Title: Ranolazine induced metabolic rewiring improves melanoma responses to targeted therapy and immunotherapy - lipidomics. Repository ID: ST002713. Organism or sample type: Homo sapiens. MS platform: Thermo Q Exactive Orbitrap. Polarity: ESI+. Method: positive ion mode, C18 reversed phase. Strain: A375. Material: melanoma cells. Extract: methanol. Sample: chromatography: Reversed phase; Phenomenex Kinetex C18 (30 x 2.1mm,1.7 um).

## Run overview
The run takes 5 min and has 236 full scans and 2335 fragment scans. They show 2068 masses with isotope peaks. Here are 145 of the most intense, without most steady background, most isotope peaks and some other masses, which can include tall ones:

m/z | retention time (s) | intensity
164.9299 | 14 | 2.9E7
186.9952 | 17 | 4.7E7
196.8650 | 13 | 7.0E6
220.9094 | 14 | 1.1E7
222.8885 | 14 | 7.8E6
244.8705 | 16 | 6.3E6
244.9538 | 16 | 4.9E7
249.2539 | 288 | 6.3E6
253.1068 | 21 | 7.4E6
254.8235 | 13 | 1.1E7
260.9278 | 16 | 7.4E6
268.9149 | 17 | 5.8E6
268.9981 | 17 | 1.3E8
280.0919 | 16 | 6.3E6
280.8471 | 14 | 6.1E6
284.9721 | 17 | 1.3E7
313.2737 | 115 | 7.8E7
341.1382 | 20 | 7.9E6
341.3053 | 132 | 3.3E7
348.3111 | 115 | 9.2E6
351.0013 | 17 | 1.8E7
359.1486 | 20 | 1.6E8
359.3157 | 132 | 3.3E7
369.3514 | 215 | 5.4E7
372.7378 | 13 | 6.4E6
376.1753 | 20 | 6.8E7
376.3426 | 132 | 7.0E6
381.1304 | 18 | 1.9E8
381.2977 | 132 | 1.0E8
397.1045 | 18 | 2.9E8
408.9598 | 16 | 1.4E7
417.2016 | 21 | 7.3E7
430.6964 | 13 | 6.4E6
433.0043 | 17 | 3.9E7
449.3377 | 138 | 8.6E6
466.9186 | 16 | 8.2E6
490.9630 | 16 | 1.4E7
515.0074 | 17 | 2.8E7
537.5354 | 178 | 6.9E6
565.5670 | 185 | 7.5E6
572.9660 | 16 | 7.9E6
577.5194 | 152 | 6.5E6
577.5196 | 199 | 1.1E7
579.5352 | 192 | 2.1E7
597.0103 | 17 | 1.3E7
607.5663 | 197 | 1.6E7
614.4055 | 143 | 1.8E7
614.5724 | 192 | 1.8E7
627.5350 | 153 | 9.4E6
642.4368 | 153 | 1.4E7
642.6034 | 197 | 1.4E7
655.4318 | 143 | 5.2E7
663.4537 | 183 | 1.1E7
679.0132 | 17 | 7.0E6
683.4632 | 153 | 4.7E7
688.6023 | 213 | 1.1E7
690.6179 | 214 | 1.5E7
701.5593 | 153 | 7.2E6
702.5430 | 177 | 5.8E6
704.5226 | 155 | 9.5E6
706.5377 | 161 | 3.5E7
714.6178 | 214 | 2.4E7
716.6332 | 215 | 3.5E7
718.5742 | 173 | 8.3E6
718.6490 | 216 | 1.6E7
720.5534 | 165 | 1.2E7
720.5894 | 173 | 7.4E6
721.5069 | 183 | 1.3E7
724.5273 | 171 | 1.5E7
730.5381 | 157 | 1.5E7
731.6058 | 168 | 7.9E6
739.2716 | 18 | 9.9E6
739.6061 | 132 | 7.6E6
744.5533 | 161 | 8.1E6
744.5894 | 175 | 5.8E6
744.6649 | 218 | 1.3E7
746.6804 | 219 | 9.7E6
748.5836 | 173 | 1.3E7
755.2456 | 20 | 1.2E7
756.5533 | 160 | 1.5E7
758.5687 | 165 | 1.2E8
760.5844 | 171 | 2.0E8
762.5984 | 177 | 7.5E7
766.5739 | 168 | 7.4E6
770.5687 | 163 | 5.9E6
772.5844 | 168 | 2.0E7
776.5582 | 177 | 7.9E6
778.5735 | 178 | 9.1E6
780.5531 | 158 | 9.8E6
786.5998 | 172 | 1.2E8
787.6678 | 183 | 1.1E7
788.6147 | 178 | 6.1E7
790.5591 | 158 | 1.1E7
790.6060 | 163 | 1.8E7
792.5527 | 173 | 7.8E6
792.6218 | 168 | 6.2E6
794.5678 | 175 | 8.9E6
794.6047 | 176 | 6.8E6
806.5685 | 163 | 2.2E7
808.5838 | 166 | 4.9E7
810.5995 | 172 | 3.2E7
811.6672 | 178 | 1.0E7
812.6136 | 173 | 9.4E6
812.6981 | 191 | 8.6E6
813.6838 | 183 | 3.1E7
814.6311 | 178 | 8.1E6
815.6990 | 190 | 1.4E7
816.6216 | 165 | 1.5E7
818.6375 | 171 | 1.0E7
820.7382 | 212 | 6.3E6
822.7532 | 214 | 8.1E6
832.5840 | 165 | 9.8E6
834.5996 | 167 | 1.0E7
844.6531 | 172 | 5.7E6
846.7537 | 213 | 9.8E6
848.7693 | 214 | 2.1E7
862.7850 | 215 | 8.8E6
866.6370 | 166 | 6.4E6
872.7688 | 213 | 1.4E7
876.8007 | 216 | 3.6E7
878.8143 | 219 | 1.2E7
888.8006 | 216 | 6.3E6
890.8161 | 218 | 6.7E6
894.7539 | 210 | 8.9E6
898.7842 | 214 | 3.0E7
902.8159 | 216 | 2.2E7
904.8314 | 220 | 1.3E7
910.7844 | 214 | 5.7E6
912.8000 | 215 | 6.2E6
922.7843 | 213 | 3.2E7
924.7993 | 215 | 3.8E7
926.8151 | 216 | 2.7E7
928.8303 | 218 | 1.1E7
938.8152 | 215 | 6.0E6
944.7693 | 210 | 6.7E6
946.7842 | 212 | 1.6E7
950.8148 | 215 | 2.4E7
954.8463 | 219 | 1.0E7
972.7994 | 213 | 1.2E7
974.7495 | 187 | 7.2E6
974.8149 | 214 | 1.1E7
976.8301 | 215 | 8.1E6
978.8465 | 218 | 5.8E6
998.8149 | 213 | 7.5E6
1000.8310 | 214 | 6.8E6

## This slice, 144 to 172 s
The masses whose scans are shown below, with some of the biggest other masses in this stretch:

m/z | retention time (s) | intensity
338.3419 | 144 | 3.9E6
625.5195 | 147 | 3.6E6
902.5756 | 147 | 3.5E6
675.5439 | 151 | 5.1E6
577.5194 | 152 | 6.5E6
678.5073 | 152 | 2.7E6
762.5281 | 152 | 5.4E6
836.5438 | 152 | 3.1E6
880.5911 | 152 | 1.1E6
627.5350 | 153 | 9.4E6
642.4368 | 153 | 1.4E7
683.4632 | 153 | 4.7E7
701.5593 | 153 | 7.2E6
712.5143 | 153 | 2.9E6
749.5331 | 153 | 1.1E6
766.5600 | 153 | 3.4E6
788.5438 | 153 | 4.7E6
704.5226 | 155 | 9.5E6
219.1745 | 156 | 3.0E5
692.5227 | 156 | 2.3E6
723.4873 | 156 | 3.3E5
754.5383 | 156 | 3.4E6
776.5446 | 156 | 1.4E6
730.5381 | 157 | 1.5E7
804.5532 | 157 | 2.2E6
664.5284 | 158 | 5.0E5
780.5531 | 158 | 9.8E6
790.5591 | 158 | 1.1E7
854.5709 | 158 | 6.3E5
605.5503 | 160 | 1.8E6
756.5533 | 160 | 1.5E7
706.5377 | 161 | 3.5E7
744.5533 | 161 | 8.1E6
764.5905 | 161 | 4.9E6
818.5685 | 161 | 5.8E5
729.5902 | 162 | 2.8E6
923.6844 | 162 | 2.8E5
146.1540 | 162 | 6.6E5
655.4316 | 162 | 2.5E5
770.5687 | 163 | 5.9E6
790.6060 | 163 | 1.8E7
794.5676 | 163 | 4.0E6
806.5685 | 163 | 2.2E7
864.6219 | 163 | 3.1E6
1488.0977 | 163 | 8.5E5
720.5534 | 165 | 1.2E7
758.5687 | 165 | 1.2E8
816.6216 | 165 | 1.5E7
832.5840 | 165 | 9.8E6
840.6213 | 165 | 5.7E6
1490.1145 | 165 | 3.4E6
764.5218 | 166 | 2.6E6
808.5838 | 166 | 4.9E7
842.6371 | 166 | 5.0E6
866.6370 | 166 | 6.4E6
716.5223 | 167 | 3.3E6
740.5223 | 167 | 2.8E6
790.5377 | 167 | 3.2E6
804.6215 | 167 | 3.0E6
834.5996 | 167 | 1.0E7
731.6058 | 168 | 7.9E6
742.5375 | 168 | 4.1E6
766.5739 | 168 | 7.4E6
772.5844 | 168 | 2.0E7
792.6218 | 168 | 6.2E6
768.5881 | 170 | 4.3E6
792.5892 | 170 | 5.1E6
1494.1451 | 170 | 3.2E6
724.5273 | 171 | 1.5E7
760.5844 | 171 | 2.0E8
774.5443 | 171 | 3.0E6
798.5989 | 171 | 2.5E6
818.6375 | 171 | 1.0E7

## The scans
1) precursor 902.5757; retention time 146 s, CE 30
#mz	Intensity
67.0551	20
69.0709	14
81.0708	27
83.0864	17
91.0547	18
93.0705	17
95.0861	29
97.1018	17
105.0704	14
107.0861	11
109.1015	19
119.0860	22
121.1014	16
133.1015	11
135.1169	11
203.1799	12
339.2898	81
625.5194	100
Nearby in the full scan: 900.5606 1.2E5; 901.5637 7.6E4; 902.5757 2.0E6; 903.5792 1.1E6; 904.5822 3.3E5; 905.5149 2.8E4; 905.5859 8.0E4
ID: Level 3: PI 38:5 | C47H81O13P | [M+NH4]+.
Peaks: 67.0551 = C5H7+; 69.0709 = C5H9+; 81.0708 = C6H9+; 83.0864 = C6H11+; 91.0547 = C7H7+; 93.0705 = C7H9+; 95.0861 = C7H11+; 97.1018 = C7H13+; 105.0704 = C8H9+; 107.0861 = C8H11+; 109.1015 = C8H13+; 119.0860 = C9H11+; 121.1014 = C9H13+; 133.1015 = C10H13+; 135.1169 = C10H15+; 203.1799 = C15H23+; 339.2898 = C21H39O3+

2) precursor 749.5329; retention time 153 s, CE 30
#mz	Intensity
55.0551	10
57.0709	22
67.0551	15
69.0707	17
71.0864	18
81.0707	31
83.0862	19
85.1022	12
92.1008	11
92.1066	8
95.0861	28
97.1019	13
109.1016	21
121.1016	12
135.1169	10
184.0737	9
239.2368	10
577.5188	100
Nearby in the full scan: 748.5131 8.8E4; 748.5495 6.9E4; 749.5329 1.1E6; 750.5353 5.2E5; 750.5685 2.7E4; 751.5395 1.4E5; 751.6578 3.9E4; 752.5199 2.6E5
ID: Ion formula C40H78O10P+; adduct and structure open. Confidence 0.97. Likely class: Glycerophospholipids.
Peaks: 55.0551 = C4H7+; 57.0709 = C4H9+; 67.0551 = C5H7+; 69.0707 = C5H9+; 71.0864 = C5H11+; 81.0707 = C6H9+; 83.0862 = C6H11+; 85.1022 = C6H13+; 95.0861 = C7H11+; 97.1019 = C7H13+; 109.1016 = C8H13+; 121.1016 = C9H13+; 135.1169 = C10H15+

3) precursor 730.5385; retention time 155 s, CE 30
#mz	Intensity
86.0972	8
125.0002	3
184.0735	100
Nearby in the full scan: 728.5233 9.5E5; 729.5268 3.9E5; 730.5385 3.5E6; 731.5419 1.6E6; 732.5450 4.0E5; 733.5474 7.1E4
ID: Ion formula C40H77NO8P+; adduct and structure open. Confidence 1.00. Likely class: Glycerophospholipids.
Peaks: 86.0972 = C5H12N+; 184.0735 = C5H15NO4P+

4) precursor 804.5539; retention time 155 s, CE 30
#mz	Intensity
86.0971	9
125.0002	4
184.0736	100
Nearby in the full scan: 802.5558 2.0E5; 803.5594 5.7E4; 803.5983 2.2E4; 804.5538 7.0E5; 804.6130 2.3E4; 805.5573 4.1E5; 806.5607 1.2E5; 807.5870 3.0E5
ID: Lipid: PC 38:7 (C46H78NO8P, [M+H]+).
Peaks: 86.0971 = C5H12N+; 125.0002 = C2H6O4P+; 184.0736 = C5H15NO4P+

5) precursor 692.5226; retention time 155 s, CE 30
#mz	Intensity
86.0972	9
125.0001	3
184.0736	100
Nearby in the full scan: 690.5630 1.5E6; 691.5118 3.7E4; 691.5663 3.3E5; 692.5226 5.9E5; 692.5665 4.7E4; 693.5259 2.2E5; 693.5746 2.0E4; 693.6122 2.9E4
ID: [M+H]+ of PC 29:0, C37H74NO8P (rule-based lipid annotation).
Peaks: 86.0972 = C5H12N+; 184.0736 = C5H15NO4P+

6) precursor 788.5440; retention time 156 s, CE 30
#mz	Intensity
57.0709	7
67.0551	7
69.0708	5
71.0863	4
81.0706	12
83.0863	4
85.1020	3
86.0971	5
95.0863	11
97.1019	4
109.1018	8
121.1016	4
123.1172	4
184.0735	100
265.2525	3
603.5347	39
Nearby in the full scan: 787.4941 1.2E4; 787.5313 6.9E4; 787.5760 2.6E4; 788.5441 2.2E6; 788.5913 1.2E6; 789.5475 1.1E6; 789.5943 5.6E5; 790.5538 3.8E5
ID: Ion formula C40H80NNaO10P+; adduct and structure open. Another ion of the same compound would help confirm this. Confidence 0.90.
Peaks: 57.0709 = C4H9+; 67.0551 = C5H7+; 69.0708 = C5H9+; 81.0706 = C6H9+; 83.0863 = C6H11+; 86.0971 = C5H12N+; 95.0863 = C7H11+; 109.1018 = C8H13+; 121.1016 = C9H13+; 603.5347 = C37H72NaO4+

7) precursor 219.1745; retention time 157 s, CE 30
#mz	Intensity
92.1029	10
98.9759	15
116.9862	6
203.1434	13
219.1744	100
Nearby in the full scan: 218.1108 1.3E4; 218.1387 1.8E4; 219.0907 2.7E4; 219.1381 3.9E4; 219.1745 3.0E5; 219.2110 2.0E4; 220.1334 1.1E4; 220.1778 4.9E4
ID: Tentative composition C15H23O+.

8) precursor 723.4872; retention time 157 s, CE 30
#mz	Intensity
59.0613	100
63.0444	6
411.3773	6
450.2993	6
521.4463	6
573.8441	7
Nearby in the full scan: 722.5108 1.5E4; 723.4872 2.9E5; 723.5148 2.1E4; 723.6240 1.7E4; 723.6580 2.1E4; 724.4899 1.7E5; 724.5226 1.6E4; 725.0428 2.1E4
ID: Low-mass fragments fit 63.0444 C2H7O2+, 59.0613 C2H7N2+. No confident formula. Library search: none.

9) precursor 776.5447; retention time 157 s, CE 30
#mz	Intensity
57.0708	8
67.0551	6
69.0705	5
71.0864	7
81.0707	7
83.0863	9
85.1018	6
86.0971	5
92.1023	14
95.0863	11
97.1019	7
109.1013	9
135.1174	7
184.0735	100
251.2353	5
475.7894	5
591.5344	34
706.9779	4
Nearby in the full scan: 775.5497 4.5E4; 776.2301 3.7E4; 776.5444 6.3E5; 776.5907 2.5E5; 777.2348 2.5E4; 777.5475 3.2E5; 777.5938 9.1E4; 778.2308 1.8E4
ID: PS 35:1, C41H78NO10P, [M+H]+; phosphatidylserine by its class-specific fragments.
Peaks: 57.0708 = C4H9+; 67.0551 = C5H7+; 69.0705 = C5H9+; 71.0864 = C5H11+; 81.0707 = C6H9+; 83.0863 = C6H11+; 85.1018 = C6H13+; 95.0863 = C7H11+; 97.1019 = C7H13+; 109.1013 = C8H13+; 135.1174 = C10H15+

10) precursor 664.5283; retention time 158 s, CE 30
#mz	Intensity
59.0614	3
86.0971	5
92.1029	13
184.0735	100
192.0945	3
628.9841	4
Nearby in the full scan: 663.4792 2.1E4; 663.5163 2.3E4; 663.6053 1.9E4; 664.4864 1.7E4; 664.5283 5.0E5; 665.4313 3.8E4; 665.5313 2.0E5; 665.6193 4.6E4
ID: Level 3: PC O-28:0 | C36H74NO7P | [M+H]+.
Peaks: 86.0971 = C5H12N+; 184.0735 = C5H15NO4P+

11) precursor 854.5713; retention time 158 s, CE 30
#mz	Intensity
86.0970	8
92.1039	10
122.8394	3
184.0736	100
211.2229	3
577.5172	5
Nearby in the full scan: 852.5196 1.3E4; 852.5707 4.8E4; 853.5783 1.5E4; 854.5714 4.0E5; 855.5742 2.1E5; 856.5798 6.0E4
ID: [M+H]+ of PC 42:10, C50H80NO8P (rule-based lipid annotation). Only the total of carbons and double bonds is known.
Peaks: 86.0970 = C5H12N+; 184.0736 = C5H15NO4P+

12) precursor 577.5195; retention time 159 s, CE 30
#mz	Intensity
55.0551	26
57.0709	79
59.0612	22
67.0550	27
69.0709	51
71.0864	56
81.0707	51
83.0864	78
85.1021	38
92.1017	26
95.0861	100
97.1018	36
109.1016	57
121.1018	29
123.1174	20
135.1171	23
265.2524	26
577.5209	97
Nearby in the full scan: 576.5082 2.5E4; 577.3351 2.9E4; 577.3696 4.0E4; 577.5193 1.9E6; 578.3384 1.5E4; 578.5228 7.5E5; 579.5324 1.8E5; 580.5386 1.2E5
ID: Ion formula C37H69O4+; adduct and structure open. Confidence 1.00. Likely class: Glycerolipids.
Peaks: 55.0551 = C4H7+; 57.0709 = C4H9+; 67.0550 = C5H7+; 69.0709 = C5H9+; 71.0864 = C5H11+; 81.0707 = C6H9+; 83.0864 = C6H11+; 85.1021 = C6H13+; 95.0861 = C7H11+; 97.1018 = C7H13+; 109.1016 = C8H13+; 121.1018 = C9H13+; 123.1174 = C9H15+; 135.1171 = C10H15+; 577.5209 = precursor

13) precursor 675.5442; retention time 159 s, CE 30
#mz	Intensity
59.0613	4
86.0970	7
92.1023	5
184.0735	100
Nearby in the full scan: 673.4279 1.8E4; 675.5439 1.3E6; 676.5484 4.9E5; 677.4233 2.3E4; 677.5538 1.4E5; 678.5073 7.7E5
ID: Lipid: SM 32:1;O2 (C37H75N2O6P, [M+H]+).
Peaks: 86.0970 = C5H12N+; 184.0735 = C5H15NO4P+

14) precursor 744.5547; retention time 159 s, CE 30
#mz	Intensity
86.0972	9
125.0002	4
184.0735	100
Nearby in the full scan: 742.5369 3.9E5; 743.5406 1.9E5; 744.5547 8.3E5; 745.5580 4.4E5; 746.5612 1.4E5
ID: Ion formula C41H79NO8P+; adduct and structure open. Confidence 1.00. Likely class: Glycerophospholipids.
Peaks: 86.0972 = C5H12N+; 184.0735 = C5H15NO4P+

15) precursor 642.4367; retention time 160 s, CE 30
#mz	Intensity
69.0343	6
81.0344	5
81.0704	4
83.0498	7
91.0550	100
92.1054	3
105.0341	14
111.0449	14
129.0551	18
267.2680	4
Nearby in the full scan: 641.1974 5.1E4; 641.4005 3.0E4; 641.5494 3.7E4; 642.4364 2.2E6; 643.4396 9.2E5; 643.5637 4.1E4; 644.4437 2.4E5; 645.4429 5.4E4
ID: Likely formula C38H56O7 ([M+NH4]+, ion C38H60NO7+). Confidence 0.91.
Peaks: 69.0343 = C4H5O+; 81.0344 = C5H5O+; 81.0704 = C6H9+; 83.0498 = C5H7O+; 91.0550 = C7H7+; 105.0341 = C7H5O+; 111.0449 = C6H7O2+; 129.0551 = C6H9O3+

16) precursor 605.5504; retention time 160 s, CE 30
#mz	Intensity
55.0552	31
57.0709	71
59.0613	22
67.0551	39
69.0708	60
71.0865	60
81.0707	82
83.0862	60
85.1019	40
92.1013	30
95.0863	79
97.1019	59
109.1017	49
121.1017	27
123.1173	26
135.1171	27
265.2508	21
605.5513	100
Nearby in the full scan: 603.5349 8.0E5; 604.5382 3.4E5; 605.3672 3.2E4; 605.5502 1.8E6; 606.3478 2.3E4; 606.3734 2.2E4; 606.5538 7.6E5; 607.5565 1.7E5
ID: Likely formula C39H74O5 ([M+H-H2O]+, ion C39H73O4+). Confidence 0.92. Likely class: Glycerolipids.
Peaks: 55.0552 = C4H7+; 57.0709 = C4H9+; 67.0551 = C5H7+; 69.0708 = C5H9+; 71.0865 = C5H11+; 81.0707 = C6H9+; 83.0862 = C6H11+; 85.1019 = C6H13+; 95.0863 = C7H11+; 97.1019 = C7H13+; 109.1017 = C8H13+; 121.1017 = C9H13+; 123.1173 = C9H15+; 135.1171 = C10H15+; 605.5513 = precursor

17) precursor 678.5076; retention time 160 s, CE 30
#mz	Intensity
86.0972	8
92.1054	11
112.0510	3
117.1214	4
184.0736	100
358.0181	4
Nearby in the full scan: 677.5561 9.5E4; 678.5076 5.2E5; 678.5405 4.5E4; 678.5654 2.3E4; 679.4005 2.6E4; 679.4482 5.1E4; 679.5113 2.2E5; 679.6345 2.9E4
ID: [M+H]+ of PC 28:0, C36H72NO8P (rule-based lipid annotation).
Peaks: 86.0972 = C5H12N+; 184.0736 = C5H15NO4P+

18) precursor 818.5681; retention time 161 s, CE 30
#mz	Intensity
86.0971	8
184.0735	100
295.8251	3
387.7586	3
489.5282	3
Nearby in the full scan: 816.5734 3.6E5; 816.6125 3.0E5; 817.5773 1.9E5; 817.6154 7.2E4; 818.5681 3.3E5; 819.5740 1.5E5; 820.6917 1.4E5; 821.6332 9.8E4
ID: Ion formula C47H81NO8P+; adduct and structure open. Confidence 0.90. Likely class: Glycerophospholipids.
Peaks: 86.0971 = C5H12N+; 184.0735 = C5H15NO4P+

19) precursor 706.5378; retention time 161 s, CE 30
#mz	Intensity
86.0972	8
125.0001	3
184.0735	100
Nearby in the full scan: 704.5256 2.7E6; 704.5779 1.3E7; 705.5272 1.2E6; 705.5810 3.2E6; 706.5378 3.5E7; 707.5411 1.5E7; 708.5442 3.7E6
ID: [M+H]+ of PC 30:0, C38H76NO8P. Confidence 0.93.
Peaks: 86.0972 = C5H12N+; 184.0735 = C5H15NO4P+

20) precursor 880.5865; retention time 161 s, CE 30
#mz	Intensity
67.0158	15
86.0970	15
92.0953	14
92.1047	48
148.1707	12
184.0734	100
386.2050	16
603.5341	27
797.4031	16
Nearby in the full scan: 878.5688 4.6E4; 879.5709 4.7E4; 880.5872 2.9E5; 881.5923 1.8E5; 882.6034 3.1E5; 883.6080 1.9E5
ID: Level 3: PC 44:11 | C52H82NO8P | [M+H]+.
Peaks: 86.0970 = C5H12N+

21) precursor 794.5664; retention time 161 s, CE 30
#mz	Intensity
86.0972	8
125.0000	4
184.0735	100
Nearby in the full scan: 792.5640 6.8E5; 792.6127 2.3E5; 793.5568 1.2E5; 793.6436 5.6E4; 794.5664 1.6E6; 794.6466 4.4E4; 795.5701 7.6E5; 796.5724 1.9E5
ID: Ion formula C45H81NO8P+; adduct and structure open. Confidence 1.00. Likely class: Glycerophospholipids.
Peaks: 86.0972 = C5H12N+; 125.0000 = C2H6O4P+; 184.0735 = C5H15NO4P+

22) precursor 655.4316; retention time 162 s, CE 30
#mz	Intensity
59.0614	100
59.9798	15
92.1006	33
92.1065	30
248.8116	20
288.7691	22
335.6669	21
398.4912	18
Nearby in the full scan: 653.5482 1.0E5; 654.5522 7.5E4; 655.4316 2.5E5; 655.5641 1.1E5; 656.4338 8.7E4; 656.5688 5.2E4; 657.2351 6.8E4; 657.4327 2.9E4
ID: Tentative composition C38H59N2O7+. Another ion of the same compound would help confirm this. Some main peaks are unassigned, so the spectrum may be mixed.

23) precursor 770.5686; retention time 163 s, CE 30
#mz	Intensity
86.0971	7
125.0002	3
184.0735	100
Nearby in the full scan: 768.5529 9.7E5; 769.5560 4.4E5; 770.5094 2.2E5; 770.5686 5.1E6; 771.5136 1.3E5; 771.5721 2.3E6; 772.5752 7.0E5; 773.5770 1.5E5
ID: Ion formula C43H81NO8P+; adduct and structure open. Confidence 1.00. Likely class: Glycerophospholipids.
Peaks: 86.0971 = C5H12N+; 184.0735 = C5H15NO4P+

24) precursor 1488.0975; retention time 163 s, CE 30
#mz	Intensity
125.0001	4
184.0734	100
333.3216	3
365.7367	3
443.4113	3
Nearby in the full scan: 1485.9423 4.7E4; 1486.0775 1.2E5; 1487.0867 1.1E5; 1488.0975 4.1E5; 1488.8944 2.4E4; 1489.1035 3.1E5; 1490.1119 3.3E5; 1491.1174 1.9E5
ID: Tentative composition C82H157N2O16P2+.
Peaks: 125.0001 = C2H6O4P+; 184.0734 = C5H15NO4P+

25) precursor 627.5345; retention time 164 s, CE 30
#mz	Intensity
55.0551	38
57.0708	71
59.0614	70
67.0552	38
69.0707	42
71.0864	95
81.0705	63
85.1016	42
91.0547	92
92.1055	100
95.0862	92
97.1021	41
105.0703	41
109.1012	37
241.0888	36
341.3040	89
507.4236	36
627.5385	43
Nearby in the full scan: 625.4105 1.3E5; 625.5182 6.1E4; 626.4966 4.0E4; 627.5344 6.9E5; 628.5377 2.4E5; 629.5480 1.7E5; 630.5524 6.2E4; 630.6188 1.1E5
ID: Ion formula C39H72NaO4+; adduct and structure open. Another ion of the same compound would help confirm this. Confidence 0.92.
Peaks: 55.0551 = C4H7+; 57.0708 = C4H9+; 67.0552 = C5H7+; 69.0707 = C5H9+; 71.0864 = C5H11+; 81.0705 = C6H9+; 85.1016 = C6H13+; 91.0547 = C7H7+; 95.0862 = C7H11+; 97.1021 = C7H13+; 105.0703 = C8H9+; 109.1012 = C8H13+; 627.5385 = precursor

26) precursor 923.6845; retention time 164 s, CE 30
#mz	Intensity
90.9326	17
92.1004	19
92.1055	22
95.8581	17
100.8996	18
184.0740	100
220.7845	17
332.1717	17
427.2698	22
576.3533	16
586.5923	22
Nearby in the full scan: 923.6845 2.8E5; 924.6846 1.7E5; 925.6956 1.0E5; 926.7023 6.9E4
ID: Likely formula C52H92NO9P ([M+NH4]+, ion C52H96N2O9P+).

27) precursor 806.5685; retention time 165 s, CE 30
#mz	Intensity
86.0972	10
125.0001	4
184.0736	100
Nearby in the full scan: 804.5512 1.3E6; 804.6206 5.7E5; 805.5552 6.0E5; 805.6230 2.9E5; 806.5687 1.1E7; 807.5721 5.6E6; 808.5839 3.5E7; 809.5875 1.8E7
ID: Level 3: PC 38:6 | C46H80NO8P | [M+H]+.
Peaks: 86.0972 = C5H12N+; 184.0736 = C5H15NO4P+

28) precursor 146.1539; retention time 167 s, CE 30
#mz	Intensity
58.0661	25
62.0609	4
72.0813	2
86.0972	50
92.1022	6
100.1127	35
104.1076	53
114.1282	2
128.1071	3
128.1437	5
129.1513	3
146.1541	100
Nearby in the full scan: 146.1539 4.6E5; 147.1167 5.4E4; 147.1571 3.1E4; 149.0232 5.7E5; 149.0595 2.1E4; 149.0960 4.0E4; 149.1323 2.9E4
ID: Likely formula C8H19NO ([M+H]+, ion C8H20NO+). Confidence 0.90. Likely class: Organonitrogen compounds.
Peaks: 58.0661 = C3H8N+ (C5H12O lost); 62.0609 = C2H8NO+ (C6H12 lost); 86.0972 = C5H12N+ (C3H8O lost); 100.1127 = C6H14N+ (C2H6O lost); 104.1076 = C5H14NO+ (C3H6 lost); 114.1282 = C7H16N+ (CH4O lost); 128.1437 = C8H18N+ (H2O lost); 146.1541 = precursor
Ranked candidates for C8H19NO [M+H]+: N-ethyl-N-propylpropan-1-amine oxide, CCC[N+]([O-])(CC)CCC: 0.31; CCCC[N+](C)([O-])CCC (in silico): 0.06; other: 0.63

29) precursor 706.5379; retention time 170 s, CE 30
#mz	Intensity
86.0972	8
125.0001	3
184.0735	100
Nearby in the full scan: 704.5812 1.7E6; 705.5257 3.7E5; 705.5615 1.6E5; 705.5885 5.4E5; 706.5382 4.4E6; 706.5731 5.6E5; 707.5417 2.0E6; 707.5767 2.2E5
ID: PC 30:0, C38H76NO8P, [M+H]+; phosphatidylcholine by its class-specific fragments.
Peaks: 86.0972 = C5H12N+; 184.0735 = C5H15NO4P+

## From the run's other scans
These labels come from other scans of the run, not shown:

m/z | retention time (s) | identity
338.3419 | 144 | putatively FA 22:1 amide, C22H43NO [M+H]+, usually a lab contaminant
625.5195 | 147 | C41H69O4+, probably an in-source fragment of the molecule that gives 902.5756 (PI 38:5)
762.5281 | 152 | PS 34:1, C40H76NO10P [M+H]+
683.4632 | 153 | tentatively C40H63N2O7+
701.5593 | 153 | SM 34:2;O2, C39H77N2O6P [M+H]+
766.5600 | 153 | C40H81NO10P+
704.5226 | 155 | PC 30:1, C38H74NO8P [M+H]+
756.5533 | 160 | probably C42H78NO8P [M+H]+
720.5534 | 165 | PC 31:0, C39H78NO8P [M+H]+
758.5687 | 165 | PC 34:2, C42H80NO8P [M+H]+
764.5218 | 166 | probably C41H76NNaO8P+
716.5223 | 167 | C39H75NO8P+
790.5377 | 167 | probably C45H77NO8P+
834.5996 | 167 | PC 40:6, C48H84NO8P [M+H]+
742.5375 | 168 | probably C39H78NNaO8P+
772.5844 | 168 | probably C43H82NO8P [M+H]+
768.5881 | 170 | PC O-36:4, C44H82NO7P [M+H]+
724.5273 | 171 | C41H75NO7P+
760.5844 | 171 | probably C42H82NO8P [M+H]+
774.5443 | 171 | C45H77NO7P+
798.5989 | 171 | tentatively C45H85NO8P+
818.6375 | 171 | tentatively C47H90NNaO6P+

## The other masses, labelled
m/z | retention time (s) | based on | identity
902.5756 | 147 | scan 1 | PI 38:5, C47H81O13P [M+NH4]+
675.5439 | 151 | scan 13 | SM 32:1;O2, C37H75N2O6P [M+H]+
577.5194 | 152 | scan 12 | C37H69O4+
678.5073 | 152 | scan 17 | PC 28:0, C36H72NO8P [M+H]+
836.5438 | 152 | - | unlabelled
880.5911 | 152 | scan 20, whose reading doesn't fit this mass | unlabelled
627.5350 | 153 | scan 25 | probably C39H72NaO4+
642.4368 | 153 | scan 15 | probably C38H56O7 [M+NH4]+
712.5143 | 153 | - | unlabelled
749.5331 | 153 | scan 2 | C40H78O10P+
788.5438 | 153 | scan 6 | probably C40H80NNaO10P+
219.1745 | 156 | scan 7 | tentatively C15H23O+
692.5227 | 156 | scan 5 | PC 29:0, C37H74NO8P [M+H]+
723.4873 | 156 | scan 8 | unlabelled
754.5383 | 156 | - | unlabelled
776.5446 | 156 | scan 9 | PS 35:1, C41H78NO10P [M+H]+
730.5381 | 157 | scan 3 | C40H77NO8P+
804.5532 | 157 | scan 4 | PC 38:7, C46H78NO8P [M+H]+
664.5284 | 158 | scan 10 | PC O-28:0, C36H74NO7P [M+H]+
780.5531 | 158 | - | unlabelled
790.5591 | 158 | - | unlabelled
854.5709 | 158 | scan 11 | PC 42:10, C50H80NO8P [M+H]+
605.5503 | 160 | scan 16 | probably C39H74O5 [M+H-H2O]+
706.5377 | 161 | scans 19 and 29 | PC 30:0, C38H76NO8P [M+H]+
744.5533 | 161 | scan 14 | C41H79NO8P+
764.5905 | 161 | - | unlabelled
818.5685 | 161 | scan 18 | C47H81NO8P+
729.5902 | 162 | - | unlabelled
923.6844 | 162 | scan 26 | probably C52H92NO9P [M+NH4]+
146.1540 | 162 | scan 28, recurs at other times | probably C8H19NO [M+H]+ (perhaps background, or a peak's tail)
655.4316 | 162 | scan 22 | tentatively C38H59N2O7+ (the spectrum may be mixed)
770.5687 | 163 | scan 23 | C43H81NO8P+
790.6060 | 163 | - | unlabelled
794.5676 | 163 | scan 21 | C45H81NO8P+
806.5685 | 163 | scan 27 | PC 38:6, C46H80NO8P [M+H]+
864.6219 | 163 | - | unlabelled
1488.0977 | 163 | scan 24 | tentatively C82H157N2O16P2+
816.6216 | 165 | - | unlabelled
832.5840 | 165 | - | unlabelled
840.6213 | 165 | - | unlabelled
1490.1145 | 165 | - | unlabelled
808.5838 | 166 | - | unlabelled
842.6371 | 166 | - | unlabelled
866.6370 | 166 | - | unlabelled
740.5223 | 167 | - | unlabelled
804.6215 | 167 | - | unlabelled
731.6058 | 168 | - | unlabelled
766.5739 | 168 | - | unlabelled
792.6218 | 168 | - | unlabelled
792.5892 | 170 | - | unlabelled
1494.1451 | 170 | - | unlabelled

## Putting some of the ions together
- At 147 s, 2 masses probably come from one molecule, PI 38:5 (C47H81O13P): 902.5756 [M+NH4]+ and 625.5195 fragment.